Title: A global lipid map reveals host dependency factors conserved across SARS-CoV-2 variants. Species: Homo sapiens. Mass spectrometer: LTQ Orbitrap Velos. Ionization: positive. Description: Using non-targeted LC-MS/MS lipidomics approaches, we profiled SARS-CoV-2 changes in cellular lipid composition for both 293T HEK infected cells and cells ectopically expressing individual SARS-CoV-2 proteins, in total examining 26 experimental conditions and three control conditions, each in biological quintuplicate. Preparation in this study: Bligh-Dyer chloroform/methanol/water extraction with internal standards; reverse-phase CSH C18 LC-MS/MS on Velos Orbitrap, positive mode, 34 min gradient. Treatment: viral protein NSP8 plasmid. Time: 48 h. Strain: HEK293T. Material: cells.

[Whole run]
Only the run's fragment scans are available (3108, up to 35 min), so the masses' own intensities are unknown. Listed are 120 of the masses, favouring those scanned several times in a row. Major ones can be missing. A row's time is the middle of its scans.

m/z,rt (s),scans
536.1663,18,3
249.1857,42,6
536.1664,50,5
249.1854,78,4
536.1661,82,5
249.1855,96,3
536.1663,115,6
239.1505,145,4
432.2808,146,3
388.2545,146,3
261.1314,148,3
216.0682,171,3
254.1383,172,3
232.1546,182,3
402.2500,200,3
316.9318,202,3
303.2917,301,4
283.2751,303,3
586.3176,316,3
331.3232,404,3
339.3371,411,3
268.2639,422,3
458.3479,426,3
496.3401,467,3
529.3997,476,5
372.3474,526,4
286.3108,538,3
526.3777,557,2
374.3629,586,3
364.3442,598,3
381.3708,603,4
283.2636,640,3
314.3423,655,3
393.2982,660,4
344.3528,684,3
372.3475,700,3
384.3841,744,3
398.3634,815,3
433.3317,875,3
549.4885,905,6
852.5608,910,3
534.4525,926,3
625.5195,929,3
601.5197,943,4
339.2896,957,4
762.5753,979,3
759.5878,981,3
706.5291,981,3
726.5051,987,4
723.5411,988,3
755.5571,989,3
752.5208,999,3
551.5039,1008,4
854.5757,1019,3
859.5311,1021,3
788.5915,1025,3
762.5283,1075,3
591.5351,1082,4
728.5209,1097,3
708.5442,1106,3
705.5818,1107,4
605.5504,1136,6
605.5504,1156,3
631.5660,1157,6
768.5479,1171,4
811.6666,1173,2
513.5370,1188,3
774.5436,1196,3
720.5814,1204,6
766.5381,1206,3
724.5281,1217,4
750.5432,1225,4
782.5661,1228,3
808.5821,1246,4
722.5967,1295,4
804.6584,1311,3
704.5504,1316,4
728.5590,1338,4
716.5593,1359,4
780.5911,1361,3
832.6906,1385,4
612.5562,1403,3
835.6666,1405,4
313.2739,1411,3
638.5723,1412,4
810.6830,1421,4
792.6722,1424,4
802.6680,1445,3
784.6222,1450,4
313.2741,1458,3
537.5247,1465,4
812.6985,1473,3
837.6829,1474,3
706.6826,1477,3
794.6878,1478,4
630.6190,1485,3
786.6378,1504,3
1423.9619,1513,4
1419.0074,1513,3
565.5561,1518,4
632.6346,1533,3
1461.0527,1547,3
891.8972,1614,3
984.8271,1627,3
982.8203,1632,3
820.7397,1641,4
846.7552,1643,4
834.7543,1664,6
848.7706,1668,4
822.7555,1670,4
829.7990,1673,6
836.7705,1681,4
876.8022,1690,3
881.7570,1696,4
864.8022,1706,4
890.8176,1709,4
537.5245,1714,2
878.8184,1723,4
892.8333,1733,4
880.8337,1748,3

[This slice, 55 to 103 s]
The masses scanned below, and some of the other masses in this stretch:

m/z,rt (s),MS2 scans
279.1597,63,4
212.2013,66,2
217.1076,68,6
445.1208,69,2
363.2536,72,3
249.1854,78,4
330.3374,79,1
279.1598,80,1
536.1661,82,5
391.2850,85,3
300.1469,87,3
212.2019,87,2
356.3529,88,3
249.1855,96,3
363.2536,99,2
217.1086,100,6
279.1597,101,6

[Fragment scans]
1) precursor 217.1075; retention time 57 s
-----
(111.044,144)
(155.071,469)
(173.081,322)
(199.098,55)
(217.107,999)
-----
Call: Tentative composition C10H17O5+. This spectrum alone may not be enough to confirm it.
Structure candidates, most likely first:
  0.07 bis(2-hydroxyethyl) hexanedioate, O=C(CCCCC(=O)OCCO)OCCO as [M+H-H2O]+
  0.07 Lactone G (AA-DEG), O=C1CCCCC(=O)OCCOCCO1 as [M+H]+
  0.05 6-[2-(2-hydroxyethoxy)ethoxy]-6-oxohexanoic acid, O=C(O)CCCCC(=O)OCCOCCO as [M+H-H2O]+
  0.81 none of these
Peak assignments:
  m/z 111.044 C6H7O2+
  m/z 155.071 C8H11O3+
  m/z 173.081 C8H13O4+
  m/z 217.107 C10H17O5+ (precursor)

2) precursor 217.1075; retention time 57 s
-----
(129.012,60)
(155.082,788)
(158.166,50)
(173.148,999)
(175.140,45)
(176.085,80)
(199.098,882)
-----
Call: Neutral losses: H2O to 199.098.

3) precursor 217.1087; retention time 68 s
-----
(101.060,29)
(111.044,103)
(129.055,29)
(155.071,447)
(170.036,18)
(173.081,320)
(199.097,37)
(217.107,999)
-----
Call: By mass alone: 155.071 C8H11O3+, 129.055 C6H9O3+, 111.044 C6H7O2+, 101.060 C5H9O2+.

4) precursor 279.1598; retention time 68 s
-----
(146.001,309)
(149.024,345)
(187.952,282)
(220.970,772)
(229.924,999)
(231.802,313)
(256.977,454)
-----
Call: Tentative composition C16H23O4+. This scan alone may not settle the call.

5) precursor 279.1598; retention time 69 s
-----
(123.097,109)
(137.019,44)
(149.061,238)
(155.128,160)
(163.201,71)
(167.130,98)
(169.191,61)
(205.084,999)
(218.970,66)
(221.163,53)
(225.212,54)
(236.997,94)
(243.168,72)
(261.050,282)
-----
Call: Tentative composition C16H23O4+. This scan alone may not settle the call.

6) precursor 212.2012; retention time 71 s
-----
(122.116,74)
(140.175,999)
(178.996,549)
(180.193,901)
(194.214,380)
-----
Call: Tentative composition C13H26NO+. Much of the strong signal is not assigned to this ion.

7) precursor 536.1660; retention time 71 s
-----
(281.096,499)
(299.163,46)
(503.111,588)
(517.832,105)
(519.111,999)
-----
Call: Reads as siloxane background ion. This scan alone may not settle the call.

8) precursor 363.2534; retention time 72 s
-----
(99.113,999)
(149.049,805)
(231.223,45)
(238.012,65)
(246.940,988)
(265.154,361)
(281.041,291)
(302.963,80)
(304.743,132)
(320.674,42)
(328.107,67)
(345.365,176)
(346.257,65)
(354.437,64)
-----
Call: Tentative composition C22H35O4+. This scan alone may not settle the call. Much of the strong signal is not assigned to this ion.

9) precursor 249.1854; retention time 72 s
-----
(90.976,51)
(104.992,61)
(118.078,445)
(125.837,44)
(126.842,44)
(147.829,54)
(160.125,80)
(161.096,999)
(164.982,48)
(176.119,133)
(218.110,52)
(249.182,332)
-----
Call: Ranked ion formulas (unconfirmed): C16H25O2+, score 0.72.

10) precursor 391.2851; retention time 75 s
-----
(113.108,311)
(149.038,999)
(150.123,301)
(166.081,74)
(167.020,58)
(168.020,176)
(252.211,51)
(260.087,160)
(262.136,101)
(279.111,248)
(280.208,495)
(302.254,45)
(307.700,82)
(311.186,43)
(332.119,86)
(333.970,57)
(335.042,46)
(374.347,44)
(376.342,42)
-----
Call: Tentative composition C24H39O4+. This scan alone may not settle the call. Much of the strong signal is not assigned to this ion.

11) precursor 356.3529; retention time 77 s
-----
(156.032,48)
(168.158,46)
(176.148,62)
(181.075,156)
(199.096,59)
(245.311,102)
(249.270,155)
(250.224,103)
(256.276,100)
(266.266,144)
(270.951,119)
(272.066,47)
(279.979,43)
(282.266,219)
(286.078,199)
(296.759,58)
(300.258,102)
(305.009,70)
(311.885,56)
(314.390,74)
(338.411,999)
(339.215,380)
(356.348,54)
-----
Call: Tentative composition C22H46NO2+. Much of the strong signal is not assigned to this ion.

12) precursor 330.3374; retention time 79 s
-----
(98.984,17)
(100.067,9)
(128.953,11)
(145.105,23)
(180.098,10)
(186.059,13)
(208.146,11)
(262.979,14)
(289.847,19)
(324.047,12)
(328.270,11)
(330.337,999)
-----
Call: Tentative composition C20H44NO2+.

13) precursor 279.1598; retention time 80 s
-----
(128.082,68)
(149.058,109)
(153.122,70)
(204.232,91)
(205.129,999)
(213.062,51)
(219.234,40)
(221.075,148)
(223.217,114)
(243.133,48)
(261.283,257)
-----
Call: Tentative composition C16H23O4+. This scan alone may not settle the call. Much of the strong signal is not assigned to this ion.

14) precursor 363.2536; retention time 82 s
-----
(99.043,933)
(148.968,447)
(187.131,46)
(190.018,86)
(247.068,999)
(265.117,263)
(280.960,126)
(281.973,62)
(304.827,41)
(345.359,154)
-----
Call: Tentative composition C22H35O4+. This scan alone may not settle the call. Much of the strong signal is not assigned to this ion.

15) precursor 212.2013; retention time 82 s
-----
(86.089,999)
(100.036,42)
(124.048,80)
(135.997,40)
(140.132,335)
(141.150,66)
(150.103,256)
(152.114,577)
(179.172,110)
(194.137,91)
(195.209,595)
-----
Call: Tentative composition C13H26NO+. Much of the strong signal is not assigned to this ion.

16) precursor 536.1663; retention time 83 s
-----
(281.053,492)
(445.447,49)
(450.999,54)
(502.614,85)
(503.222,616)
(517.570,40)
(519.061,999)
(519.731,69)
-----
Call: Reads as siloxane background ion. This scan alone may not settle the call.

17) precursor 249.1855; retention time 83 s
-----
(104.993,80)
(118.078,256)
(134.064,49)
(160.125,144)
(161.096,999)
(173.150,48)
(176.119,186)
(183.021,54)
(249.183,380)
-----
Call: Ranked ion formulas (unconfirmed): C16H25O2+, score 0.62.

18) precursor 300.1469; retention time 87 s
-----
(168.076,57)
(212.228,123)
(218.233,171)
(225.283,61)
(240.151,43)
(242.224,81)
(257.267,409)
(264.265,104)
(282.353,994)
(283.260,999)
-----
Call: Tentative composition C14H23ClN3O2+. This scan alone may not settle the call. Much of the strong signal is not assigned to this ion.

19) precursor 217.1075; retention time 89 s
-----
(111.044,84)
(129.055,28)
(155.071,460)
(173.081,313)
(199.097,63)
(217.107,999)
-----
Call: Tentative composition C10H17O5+. This spectrum alone may not be enough to confirm it.
Structure candidates, most likely first:
  0.07 bis(2-hydroxyethyl) hexanedioate, O=C(CCCCC(=O)OCCO)OCCO as [M+H-H2O]+
  0.07 Lactone G (AA-DEG), O=C1CCCCC(=O)OCCOCCO1 as [M+H]+
  0.05 6-[2-(2-hydroxyethoxy)ethoxy]-6-oxohexanoic acid, O=C(O)CCCCC(=O)OCCOCCO as [M+H-H2O]+
  0.81 none of these
Peak assignments:
  m/z 111.044 C6H7O2+
  m/z 129.055 C6H9O3+
  m/z 155.071 C8H11O3+
  m/z 173.081 C8H13O4+
  m/z 199.097 C10H15O4+
  m/z 217.107 C10H17O5+ (precursor)

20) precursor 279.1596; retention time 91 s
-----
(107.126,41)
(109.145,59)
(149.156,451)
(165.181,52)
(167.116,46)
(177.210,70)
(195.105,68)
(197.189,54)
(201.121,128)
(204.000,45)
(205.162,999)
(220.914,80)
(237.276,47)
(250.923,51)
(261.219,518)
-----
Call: Tentative composition C16H23O4+. This scan alone may not settle the call. Much of the strong signal is not assigned to this ion.

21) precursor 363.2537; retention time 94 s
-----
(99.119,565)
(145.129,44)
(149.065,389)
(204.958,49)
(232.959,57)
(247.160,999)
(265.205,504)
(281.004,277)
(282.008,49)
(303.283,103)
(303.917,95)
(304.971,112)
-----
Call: Tentative composition C22H35O4+. This scan alone may not settle the call. Much of the strong signal is not assigned to this ion.

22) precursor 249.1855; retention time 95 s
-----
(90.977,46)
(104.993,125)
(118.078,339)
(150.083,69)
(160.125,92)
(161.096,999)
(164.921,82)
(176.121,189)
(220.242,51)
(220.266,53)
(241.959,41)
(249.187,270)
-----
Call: Ranked ion formulas (unconfirmed): C16H25O2+, score 0.45.

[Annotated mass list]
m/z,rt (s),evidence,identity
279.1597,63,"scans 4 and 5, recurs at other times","tentatively C16H23O4+ (perhaps background, or a peak's tail)"
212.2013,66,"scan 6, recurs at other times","tentatively C13H26NO+ (the spectrum may be mixed) (perhaps background, or a peak's tail)"
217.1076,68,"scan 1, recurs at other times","tentatively C10H17O5+ (perhaps background, or a peak's tail)"
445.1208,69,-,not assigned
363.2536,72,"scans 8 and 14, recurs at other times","tentatively C22H35O4+ (the spectrum may be mixed) (perhaps background, or a peak's tail)"
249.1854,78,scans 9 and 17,not assigned
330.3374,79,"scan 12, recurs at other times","tentatively C20H44NO2+ (perhaps background, or a peak's tail)"
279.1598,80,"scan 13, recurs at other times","tentatively C16H23O4+ (the spectrum may be mixed) (perhaps background, or a peak's tail)"
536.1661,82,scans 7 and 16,probably a siloxane background ion
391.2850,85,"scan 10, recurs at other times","tentatively C24H39O4+ (the spectrum may be mixed) (perhaps background, or a peak's tail)"
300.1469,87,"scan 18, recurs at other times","tentatively C14H23ClN3O2+ (the spectrum may be mixed) (perhaps background, or a peak's tail)"
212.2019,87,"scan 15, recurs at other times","tentatively C13H26NO+ (the spectrum may be mixed) (perhaps background, or a peak's tail)"
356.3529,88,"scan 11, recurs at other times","tentatively C22H46NO2+ (the spectrum may be mixed) (perhaps background, or a peak's tail)"
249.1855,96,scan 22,not assigned
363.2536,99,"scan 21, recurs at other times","tentatively C22H35O4+ (the spectrum may be mixed) (perhaps background, or a peak's tail)"
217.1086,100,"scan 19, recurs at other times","tentatively C10H17O5+ (perhaps background, or a peak's tail)"
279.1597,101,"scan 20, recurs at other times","tentatively C16H23O4+ (the spectrum may be mixed) (perhaps background, or a peak's tail)"